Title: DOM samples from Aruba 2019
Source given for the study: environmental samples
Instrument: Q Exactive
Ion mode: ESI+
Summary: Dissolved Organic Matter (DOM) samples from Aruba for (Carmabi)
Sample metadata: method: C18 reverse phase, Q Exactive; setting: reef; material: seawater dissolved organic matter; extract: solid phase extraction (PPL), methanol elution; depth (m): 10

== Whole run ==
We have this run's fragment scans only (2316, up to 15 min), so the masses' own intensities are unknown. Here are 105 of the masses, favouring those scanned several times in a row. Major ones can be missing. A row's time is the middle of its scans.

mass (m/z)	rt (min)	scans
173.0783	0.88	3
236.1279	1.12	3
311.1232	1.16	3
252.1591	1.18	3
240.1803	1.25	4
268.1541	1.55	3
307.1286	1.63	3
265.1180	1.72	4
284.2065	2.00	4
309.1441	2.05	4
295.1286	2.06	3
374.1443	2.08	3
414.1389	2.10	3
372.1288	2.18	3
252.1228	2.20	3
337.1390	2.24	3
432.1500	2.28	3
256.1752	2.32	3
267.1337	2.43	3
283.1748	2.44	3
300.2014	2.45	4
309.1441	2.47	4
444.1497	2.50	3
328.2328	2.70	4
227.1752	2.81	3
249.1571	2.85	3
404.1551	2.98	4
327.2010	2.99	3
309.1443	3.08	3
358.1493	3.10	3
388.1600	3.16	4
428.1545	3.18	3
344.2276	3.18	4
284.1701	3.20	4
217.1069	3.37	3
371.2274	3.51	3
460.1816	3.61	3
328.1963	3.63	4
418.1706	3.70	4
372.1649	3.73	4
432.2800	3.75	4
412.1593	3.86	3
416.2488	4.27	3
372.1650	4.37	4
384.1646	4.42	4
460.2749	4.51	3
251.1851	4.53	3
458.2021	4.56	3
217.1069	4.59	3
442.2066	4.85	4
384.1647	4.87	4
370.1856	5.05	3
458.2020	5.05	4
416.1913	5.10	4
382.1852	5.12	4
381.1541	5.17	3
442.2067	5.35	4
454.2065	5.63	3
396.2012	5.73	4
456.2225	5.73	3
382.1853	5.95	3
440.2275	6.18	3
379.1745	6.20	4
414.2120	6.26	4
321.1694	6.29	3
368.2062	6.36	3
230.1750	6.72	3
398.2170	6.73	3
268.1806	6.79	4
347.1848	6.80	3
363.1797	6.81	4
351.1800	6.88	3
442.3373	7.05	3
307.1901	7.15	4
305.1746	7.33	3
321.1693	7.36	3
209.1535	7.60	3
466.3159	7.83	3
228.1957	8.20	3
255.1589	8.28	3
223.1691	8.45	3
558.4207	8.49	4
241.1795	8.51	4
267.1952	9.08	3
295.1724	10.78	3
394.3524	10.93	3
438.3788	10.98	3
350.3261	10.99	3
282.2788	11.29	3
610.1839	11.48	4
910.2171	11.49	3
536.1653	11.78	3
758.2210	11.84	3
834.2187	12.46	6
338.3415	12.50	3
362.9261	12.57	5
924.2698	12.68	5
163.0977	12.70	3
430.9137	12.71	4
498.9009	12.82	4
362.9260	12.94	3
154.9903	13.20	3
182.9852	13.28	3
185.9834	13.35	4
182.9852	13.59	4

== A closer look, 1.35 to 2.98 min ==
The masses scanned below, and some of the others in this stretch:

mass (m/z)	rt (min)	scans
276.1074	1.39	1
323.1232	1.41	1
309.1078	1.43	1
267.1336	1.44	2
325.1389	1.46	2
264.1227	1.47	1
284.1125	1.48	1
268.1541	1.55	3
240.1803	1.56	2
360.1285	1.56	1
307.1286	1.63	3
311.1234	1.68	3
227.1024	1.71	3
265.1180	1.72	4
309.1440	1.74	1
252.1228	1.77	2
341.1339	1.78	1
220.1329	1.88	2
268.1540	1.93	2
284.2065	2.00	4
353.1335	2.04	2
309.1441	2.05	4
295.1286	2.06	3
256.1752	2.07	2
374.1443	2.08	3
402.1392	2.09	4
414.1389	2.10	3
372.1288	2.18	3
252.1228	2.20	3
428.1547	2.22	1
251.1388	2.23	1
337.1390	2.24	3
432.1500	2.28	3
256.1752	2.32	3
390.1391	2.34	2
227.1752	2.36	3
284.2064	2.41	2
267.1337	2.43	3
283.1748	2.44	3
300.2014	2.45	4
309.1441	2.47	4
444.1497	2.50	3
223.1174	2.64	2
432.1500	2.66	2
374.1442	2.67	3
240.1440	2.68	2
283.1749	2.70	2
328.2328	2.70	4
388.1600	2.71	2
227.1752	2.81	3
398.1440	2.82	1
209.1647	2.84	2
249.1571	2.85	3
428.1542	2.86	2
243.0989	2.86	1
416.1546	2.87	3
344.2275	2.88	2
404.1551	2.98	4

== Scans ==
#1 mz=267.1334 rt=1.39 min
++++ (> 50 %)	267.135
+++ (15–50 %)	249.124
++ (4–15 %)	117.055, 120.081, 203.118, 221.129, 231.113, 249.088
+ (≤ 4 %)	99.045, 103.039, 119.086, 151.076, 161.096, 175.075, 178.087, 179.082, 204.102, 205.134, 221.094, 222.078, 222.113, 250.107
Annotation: Composition C13H19N2O4+; not identified further.
Assigned peaks: 267.135 C13H19N2O4+ precursor; 250.107 C13H16NO4+ (NH3 lost); 249.124 C13H17N2O3+ (H2O lost); 231.113 C13H15N2O2+ (2 H2O lost); 222.113 C12H16NO3+ (CH3NO lost); 221.129 C12H17N2O2+ (CH2O2 lost); 205.134 C12H17N2O+ (CH2O3 lost); 204.102 C12H14NO2+ (CH5NO2 lost); 203.118 C12H15N2O+ (CH2O2 + H2O lost); 179.082 C9H11N2O2+ (C4H8O2 lost); 178.087 C10H12NO2+ (C3H7NO2 lost); 175.075 C11H11O2+ (C2H8N2O2 lost); 161.096 C11H13O+; 151.076 C9H11O2+; 120.081 C8H10N+; 119.086 C9H11+; 117.055 C5H9O3+; 103.039 C4H7O3+; 99.045 C5H7O2+

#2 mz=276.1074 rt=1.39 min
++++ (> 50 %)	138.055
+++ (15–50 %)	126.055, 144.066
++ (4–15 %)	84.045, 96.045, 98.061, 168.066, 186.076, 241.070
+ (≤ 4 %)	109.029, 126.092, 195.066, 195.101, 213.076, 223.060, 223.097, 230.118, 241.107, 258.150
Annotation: Composition C11H18NO7+; not identified further. Class: Organooxygen compounds.
Assigned peaks: 241.070 C11H13O6+ (H2O + NH3 lost); 186.076 C8H12NO4+ (C3H6O3 lost); 168.066 C8H10NO3+; 144.066 C6H10NO3+; 138.055 C7H8NO2+; 126.055 C6H8NO2+; 98.061 C5H8NO+; 96.045 C5H6NO+; 84.045 C4H6NO+

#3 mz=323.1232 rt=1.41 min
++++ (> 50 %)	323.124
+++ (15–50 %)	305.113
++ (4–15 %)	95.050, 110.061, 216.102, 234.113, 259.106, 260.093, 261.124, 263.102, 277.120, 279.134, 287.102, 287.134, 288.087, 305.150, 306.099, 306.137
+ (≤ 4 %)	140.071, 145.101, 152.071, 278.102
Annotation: Composition C15H19N2O6+; not identified further.
Assigned peaks: 323.124 C15H19N2O6+ precursor; 305.113 C15H17N2O5+ (H2O lost); 288.087 C15H14NO5+ (H2O + NH3 lost); 279.134 C14H19N2O4+ (CO2 lost); 278.102 C14H16NO5+ (CH3NO lost); 261.124 C14H17N2O3+ (CH2O3 lost); 260.093 C14H14NO4+ (CH5NO2 lost); 259.106 C11H17NO6+•; 234.113 C13H16NO3+ (C2H3NO3 lost); 216.102 C13H14NO2+; 152.071 C8H10NO2+; 145.101 C11H13+; 140.071 C7H10NO2+; 110.061 C6H8NO+; 95.050 C6H7O+

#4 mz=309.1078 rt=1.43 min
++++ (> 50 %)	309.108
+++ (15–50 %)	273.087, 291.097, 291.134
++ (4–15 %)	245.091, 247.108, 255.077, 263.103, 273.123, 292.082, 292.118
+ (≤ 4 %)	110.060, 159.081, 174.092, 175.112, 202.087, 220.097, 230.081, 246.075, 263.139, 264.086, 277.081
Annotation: Composition C14H17N2O6+; not identified further.
Assigned peaks: 309.108 C14H17N2O6+ precursor; 292.082 C14H14NO6+ (NH3 lost); 291.097 C14H15N2O5+ (H2O lost); 277.081 C13H13N2O5+ (CH4O lost); 273.087 C14H13N2O4+ (2 H2O lost); 263.103 C13H15N2O4+ (CH2O2 lost); 255.077 C14H11N2O3+ (3 H2O lost); 247.108 C13H15N2O3+ (CH2O3 lost); 246.075 C13H12NO4+ (CH5NO2 lost); 245.091 C13H13N2O3+ (CH2O2 + H2O lost); 230.081 C13H12NO3+ (CH5NO3 lost); 220.097 C12H14NO3+ (C2H3NO3 lost); 202.087 C12H12NO2+; 175.112 C12H15O+; 174.092 C11H12NO+; 159.081 C11H11O+; 110.060 C6H8NO+

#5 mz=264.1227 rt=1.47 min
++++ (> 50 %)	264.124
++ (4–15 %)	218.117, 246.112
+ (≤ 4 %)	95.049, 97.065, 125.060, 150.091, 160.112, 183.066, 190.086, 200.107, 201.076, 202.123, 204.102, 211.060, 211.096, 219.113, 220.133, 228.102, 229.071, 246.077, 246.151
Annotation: Composition C14H18NO4+; not identified further.
Assigned peaks: 264.124 C14H18NO4+ precursor; 246.112 C14H16NO3+ (H2O lost); 228.102 C14H14NO2+ (2 H2O lost); 220.133 C13H18NO2+ (CO2 lost); 218.117 C13H16NO2+ (CH2O2 lost); 211.096 C11H15O4+ (C3H3N lost); 204.102 C12H14NO2+ (C2H4O2 lost); 202.123 C13H16NO+ (CH2O3 lost); 200.107 C13H14NO+ (CH2O2 + H2O lost); 190.086 C11H12NO2+ (C3H6O2 lost); 183.066 C9H11O4+ (C5H7N lost); 160.112 C11H14N+; 150.091 C9H12NO+; 125.060 C7H9O2+; 97.065 C6H9O+; 95.049 C6H7O+

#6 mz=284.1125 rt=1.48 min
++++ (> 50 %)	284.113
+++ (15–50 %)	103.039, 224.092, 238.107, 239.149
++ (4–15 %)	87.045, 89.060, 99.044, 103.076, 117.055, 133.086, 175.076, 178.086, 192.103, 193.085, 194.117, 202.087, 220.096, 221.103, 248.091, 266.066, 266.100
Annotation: Likely formula C13H17NO6 ([M+H]+, ion C13H18NO6+).
Assigned peaks: 284.113 C13H18NO6+ precursor; 238.107 C12H16NO4+ (CH2O2 lost); 224.092 C11H14NO4+ (C2H4O2 lost); 220.096 C12H14NO3+ (CH2O2 + H2O lost); 202.087 C12H12NO2+; 192.103 C11H14NO2+ (C2H4O4 lost); 178.086 C10H12NO2+; 175.076 C11H11O2+; 133.086 C6H13O3+; 117.055 C5H9O3+; 103.076 C5H11O2+; 103.039 C4H7O3+; 99.044 C5H7O2+; 89.060 C4H9O2+; 87.045 C4H7O2+

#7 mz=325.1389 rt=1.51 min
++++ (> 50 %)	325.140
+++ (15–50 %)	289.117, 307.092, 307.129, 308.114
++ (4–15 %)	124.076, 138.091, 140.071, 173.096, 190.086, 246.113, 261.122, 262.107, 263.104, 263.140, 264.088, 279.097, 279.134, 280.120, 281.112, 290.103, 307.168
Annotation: Composition C15H21N2O6+; not identified further.
Assigned peaks: 325.140 C15H21N2O6+ precursor; 308.114 C15H18NO6+ (NH3 lost); 307.129 C15H19N2O5+ (H2O lost); 290.103 C15H16NO5+ (H2O + NH3 lost); 279.134 C14H19N2O4+ (CH2O2 lost); 279.097 C13H15N2O5+ (C2H6O lost); 264.088 C13H14NO5+ (C2H7NO lost); 263.140 C14H19N2O3+ (CH2O3 lost); 262.107 C14H16NO4+ (CH5NO2 lost); 246.113 C14H16NO3+ (CH5NO3 lost); 190.086 C11H12NO2+; 173.096 C12H13O+; 140.071 C7H10NO2+; 138.091 C8H12NO+; 124.076 C7H10NO+

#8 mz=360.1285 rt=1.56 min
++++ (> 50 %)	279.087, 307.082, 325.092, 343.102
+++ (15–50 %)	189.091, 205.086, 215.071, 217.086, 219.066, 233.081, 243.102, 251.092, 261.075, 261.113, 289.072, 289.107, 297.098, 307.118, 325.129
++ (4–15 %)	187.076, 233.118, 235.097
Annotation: Likely formula C15H18O9 ([M+NH4]+, ion C15H22NO9+).
Assigned peaks: 343.102 C15H19O9+ (NH3 lost); 325.092 C15H17O8+ (H2O + NH3 lost); 307.082 C15H15O7+ (2 H2O + NH3 lost); 297.098 C14H17O7+ (CH5NO2 lost); 289.072 C15H13O6+; 279.087 C14H15O6+; 261.075 C14H13O5+; 251.092 C13H15O5+; 235.097 C13H15O4+; 233.118 C14H17O3+; 233.081 C13H13O4+; 219.066 C12H11O4+; 217.086 C13H13O3+; 215.071 C13H11O3+; 205.086 C12H13O3+; 189.091 C12H13O2+; 187.076 C12H11O2+

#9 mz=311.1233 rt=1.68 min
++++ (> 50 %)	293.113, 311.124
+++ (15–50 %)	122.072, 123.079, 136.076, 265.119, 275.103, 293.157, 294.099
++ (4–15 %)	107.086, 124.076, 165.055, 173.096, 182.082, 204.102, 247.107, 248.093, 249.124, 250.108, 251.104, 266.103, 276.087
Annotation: Likely formula C14H18N2O6 ([M+H]+, ion C14H19N2O6+).
Assigned peaks: 311.124 C14H19N2O6+ precursor; 293.113 C14H17N2O5+ (H2O lost); 276.087 C14H14NO5+ (H2O + NH3 lost); 275.103 C14H15N2O4+ (2 H2O lost); 266.103 C13H16NO5+ (CH3NO lost); 265.119 C13H17N2O4+ (CH2O2 lost); 250.108 C13H16NO4+ (CH3NO2 lost); 249.124 C13H17N2O3+ (CH2O3 lost); 248.093 C13H14NO4+ (CH5NO2 lost); 247.107 C13H15N2O3+ (CH2O2 + H2O lost); 204.102 C12H14NO2+; 182.082 C9H12NO3+; 173.096 C12H13O+; 165.055 C9H9O3+; 136.076 C8H10NO+; 107.086 C8H11+

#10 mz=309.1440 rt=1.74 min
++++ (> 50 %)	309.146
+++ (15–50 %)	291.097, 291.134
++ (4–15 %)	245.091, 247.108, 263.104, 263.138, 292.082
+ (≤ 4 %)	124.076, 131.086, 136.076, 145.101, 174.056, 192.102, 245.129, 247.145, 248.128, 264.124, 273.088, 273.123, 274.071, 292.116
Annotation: Composition C15H21N2O5+; not identified further.
Assigned peaks: 309.146 C15H21N2O5+ precursor; 291.134 C15H19N2O4+ (H2O lost); 273.123 C15H17N2O3+ (2 H2O lost); 264.124 C14H18NO4+ (CH3NO lost); 263.138 C14H19N2O3+ (CH2O2 lost); 248.128 C14H18NO3+ (CH3NO2 lost); 247.145 C14H19N2O2+ (CH2O3 lost); 247.108 C13H15N2O3+ (C2H6O2 lost); 245.129 C14H17N2O2+ (CH2O2 + H2O lost); 192.102 C11H14NO2+; 174.056 C10H8NO2+; 145.101 C11H13+; 136.076 C8H10NO+; 131.086 C10H11+; 124.076 C7H10NO+

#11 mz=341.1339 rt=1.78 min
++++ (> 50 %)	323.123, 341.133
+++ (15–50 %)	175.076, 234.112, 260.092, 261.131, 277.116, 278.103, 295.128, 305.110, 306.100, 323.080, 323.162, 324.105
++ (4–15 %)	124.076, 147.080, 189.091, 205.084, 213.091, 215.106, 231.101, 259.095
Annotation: Composition C15H21N2O7+; not identified further.
Assigned peaks: 341.133 C15H21N2O7+ precursor; 323.123 C15H19N2O6+ (H2O lost); 278.103 C14H16NO5+ (CH5NO2 lost); 260.092 C14H14NO4+; 234.112 C13H16NO3+; 231.101 C14H15O3+; 215.106 C14H15O2+; 213.091 C14H13O2+; 189.091 C12H13O2+; 175.076 C11H11O2+; 147.080 C10H11O+; 124.076 C7H10NO+

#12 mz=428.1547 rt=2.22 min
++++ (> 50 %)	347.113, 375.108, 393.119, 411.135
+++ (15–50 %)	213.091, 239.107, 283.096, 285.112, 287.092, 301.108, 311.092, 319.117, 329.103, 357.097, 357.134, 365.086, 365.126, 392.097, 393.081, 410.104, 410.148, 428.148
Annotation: Likely formula C19H22O10 ([M+NH4]+, ion C19H26NO10+).
Assigned peaks: 393.119 C19H21O9+ (H2O + NH3 lost); 375.108 C19H19O8+ (2 H2O + NH3 lost); 365.086 C17H17O9+; 357.097 C19H17O7+; 347.113 C18H19O7+; 329.103 C18H17O6+; 311.092 C18H15O5+; 301.108 C17H17O5+; 287.092 C16H15O5+; 285.112 C17H17O4+; 283.096 C17H15O4+; 239.107 C16H15O2+; 213.091 C14H13O2+

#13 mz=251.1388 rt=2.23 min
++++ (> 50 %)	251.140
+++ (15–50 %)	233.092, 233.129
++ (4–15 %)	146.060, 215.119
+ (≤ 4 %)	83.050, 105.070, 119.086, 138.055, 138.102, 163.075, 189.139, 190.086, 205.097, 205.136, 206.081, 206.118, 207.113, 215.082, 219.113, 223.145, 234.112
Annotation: Likely formula C13H18N2O3 ([M+H]+, ion C13H19N2O3+).
Assigned peaks: 251.140 C13H19N2O3+ precursor; 233.129 C13H17N2O2+ (H2O lost); 223.145 C12H19N2O2+ (CO lost); 219.113 C12H15N2O2+ (CH4O lost); 215.119 C13H15N2O+ (2 H2O lost); 207.113 C11H15N2O2+ (C2H4O lost); 206.118 C12H16NO2+ (CH3NO lost); 206.081 C11H12NO3+ (C2H7N lost); 205.097 C11H13N2O2+ (C2H6O lost); 190.086 C11H12NO2+ (C2H7NO lost); 189.139 C12H17N2+ (CH2O3 lost); 163.075 C10H11O2+ (C3H8N2O lost); 146.060 C9H8NO+; 138.055 C7H8NO2+; 119.086 C9H11+; 105.070 C8H9+; 83.050 C5H7O+

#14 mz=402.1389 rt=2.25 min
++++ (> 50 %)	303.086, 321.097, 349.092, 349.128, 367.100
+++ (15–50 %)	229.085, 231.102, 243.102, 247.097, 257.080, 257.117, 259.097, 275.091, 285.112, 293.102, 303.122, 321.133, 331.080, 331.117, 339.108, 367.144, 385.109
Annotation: Likely formula C17H20O10 ([M+NH4]+, ion C17H24NO10+).
Assigned peaks: 349.092 C17H17O8+ (2 H2O + NH3 lost); 339.108 C16H19O8+ (CH5NO2 lost); 321.097 C16H17O7+; 303.086 C16H15O6+; 293.102 C15H17O6+; 275.091 C15H15O5+; 259.097 C15H15O4+; 257.117 C16H17O3+; 257.080 C15H13O4+; 247.097 C14H15O4+; 243.102 C15H15O3+; 231.102 C14H15O3+; 229.085 C14H13O3+

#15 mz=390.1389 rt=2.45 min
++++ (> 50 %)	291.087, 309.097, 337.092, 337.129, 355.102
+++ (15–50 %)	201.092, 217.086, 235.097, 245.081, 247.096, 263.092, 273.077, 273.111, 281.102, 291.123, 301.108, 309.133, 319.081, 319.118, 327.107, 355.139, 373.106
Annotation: Candidate ion formulas, none certain: C16H24NO10+, score 0.52. If right, neutral C16H20O10, [M+NH4]+. If C16H24NO10+: peaks explained: 355.102 C16H19O9+, 337.092 C16H17O8+, 319.081 C16H15O7+, 309.097 C15H17O7+, 291.087 C15H15O6+, 281.102 C14H17O6+, 263.092 C14H15O5+, 245.081 C14H13O4+, 235.097 C13H15O4+, 217.086 C13H13O3+, 201.092 C13H13O2+. Mass differences fit H2O + NH3 to 355.102.

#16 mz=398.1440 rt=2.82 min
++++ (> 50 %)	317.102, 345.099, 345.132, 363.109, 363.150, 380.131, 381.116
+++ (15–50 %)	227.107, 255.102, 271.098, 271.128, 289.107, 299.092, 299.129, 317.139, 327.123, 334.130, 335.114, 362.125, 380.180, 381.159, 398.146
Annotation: Composition C18H24NO9+; not identified further.

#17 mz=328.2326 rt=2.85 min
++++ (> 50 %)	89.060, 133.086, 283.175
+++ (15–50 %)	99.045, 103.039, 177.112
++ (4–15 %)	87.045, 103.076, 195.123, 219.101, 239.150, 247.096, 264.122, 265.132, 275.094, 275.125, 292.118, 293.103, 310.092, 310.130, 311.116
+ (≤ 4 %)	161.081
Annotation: Likely formula C14H30O7 ([M+NH4]+, ion C14H34NO7+). Class: Organooxygen compounds.
Assigned peaks: 283.175 C12H27O7+ (C2H7N lost); 239.150 C10H23O6+ (C4H11NO lost); 195.123 C8H19O5+; 177.112 C8H17O4+; 133.086 C6H13O3+; 103.076 C5H11O2+; 103.039 C4H7O3+; 99.045 C5H7O2+; 89.060 C4H9O2+; 87.045 C4H7O2+
Possible structures for C14H30O7 [M+NH4]+ (probability): 0.38 CCOCCOCCOCCOCCOCCOCCO; 0.04 CCC(O)COCCOCCOCCOCCOCCO; 0.58 other

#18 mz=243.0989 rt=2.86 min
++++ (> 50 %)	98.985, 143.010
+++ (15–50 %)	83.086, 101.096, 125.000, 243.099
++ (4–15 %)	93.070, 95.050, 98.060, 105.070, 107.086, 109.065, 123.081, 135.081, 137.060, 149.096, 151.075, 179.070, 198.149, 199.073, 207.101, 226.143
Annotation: [M+H]+ of C8H19O6P; best candidate, uncertain: 2-butoxyethyl 2-hydroxyethyl hydrogen phosphate, CCCCOCCOP(=O)(O)OCCO. Class: Organic phosphoric acids and derivatives. A better scan would help confirm this.
Assigned peaks: 243.099 C8H20O6P+ precursor; 199.073 C6H16O5P+ (C2H4O lost); 143.010 C2H8O5P+; 137.060 C8H9O2+; 125.000 C2H6O4P+; 123.081 C8H11O+; 109.065 C7H9O+; 107.086 C8H11+; 105.070 C8H9+; 101.096 C6H13O+; 98.985 H4O4P+; 95.050 C6H7O+; 93.070 C7H9+; 83.086 C6H11+
Possible structures for C8H19O6P [M+H]+ (probability): 0.58 2-butoxyethyl 2-hydroxyethyl hydrogen phosphate, CCCCOCCOP(=O)(O)OCCO; 0.42 other

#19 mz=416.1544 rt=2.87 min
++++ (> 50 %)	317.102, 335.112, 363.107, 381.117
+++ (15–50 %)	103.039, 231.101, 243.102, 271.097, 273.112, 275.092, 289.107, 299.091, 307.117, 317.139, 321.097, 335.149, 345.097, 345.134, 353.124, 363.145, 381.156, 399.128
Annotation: Likely formula C18H22O10 ([M+NH4]+, ion C18H26NO10+).
Assigned peaks: 399.128 C18H23O10+ (NH3 lost); 363.107 C18H19O8+ (2 H2O + NH3 lost); 353.124 C17H21O8+ (CH5NO2 lost); 345.097 C18H17O7+; 335.112 C17H19O7+; 321.097 C16H17O7+; 317.102 C17H17O6+; 307.117 C16H19O6+; 299.091 C17H15O5+; 289.107 C16H17O5+; 275.092 C15H15O5+; 273.112 C16H17O4+; 271.097 C16H15O4+; 243.102 C15H15O3+; 231.101 C14H15O3+; 103.039 C4H7O3+

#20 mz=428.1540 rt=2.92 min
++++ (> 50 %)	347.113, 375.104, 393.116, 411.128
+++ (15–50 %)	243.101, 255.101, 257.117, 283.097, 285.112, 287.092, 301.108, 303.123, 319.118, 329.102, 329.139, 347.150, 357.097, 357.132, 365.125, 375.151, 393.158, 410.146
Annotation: Likely formula C19H22O10 ([M+NH4]+, ion C19H26NO10+).
Assigned peaks: 411.128 C19H23O10+ (NH3 lost); 410.146 C19H24NO9+ (H2O lost); 357.097 C19H17O7+; 347.113 C18H19O7+; 329.102 C18H17O6+; 319.118 C17H19O6+; 303.123 C17H19O5+; 301.108 C17H17O5+; 287.092 C16H15O5+; 285.112 C17H17O4+; 283.097 C17H15O4+; 257.117 C16H17O3+; 243.101 C15H15O3+

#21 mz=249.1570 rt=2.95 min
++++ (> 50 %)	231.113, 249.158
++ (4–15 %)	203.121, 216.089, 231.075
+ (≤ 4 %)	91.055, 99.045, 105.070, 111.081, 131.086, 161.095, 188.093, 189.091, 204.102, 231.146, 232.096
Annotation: Tentative composition C12H22N2NaO2+. Another ion of the same compound would help confirm this.

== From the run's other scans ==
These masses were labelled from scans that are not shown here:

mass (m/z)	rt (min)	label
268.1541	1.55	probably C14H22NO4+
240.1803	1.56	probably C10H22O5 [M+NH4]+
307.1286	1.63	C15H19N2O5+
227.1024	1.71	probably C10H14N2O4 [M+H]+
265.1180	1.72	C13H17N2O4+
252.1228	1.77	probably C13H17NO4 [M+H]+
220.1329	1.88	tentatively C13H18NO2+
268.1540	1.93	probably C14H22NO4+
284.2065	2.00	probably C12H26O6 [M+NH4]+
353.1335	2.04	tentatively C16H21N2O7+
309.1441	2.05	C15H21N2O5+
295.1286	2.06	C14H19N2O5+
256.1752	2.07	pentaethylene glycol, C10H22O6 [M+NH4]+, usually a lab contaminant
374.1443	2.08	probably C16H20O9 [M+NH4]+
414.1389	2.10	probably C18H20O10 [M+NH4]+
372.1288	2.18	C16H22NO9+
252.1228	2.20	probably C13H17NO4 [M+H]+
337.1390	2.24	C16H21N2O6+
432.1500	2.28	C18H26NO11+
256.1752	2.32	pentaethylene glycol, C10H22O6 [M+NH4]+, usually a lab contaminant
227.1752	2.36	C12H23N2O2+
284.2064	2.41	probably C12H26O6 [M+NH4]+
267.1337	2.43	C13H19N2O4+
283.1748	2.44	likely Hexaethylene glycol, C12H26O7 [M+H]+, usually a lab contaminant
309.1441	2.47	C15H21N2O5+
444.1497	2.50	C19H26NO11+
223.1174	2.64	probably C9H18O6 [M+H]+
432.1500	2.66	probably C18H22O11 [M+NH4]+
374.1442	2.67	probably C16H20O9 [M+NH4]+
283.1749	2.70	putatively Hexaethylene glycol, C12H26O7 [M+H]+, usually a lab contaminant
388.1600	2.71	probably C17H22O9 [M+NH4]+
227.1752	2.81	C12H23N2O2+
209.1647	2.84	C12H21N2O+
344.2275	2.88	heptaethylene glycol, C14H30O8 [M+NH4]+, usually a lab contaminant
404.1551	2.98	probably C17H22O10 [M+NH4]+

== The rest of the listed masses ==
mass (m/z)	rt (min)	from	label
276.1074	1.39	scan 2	C11H18NO7+
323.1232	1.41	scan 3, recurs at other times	C15H19N2O6+ (perhaps background, or a peak's tail)
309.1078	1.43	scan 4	C14H17N2O6+
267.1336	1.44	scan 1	C13H19N2O4+
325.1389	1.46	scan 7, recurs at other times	C15H21N2O6+ (perhaps background, or a peak's tail)
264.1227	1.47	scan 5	C14H18NO4+
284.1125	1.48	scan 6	probably C13H17NO6 [M+H]+
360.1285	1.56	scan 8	probably C15H18O9 [M+NH4]+
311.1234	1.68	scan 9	probably C14H18N2O6 [M+H]+
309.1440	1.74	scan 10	C15H21N2O5+
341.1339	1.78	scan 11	C15H21N2O7+
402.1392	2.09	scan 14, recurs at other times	probably C17H20O10 [M+NH4]+ (perhaps background, or a peak's tail)
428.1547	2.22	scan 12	probably C19H22O10 [M+NH4]+
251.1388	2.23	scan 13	probably C13H18N2O3 [M+H]+
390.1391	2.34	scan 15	not assigned
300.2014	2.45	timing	probably [M+NH4]+ of the molecule that gives 283.1748 (likely Hexaethylene glycol), usually a lab contaminant
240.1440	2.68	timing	probably [M+NH4]+ of the molecule that gives 223.1174 (C9H18O6)
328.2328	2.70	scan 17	probably C14H30O7 [M+NH4]+
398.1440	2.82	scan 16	probably C18H24NO9+
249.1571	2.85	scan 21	tentatively C12H22N2NaO2+
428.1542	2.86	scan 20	probably C19H22O10 [M+NH4]+
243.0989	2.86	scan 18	tentatively 2-butoxyethyl 2-hydroxyethyl hydrogen phosphate, C8H19O6P [M+H]+, usually a lab contaminant
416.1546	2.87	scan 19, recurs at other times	probably C18H22O10 [M+NH4]+ (perhaps background, or a peak's tail)

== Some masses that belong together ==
- At 2.44 min, 2 masses probably come from one molecule, likely Hexaethylene glycol (C12H26O7), usually a lab contaminant: 283.1748 [M+H]+ and 300.2014 [M+NH4]+.
- At 2.64 min, 2 masses probably come from one molecule, C9H18O6: 223.1174 [M+H]+ and 240.1440 [M+NH4]+.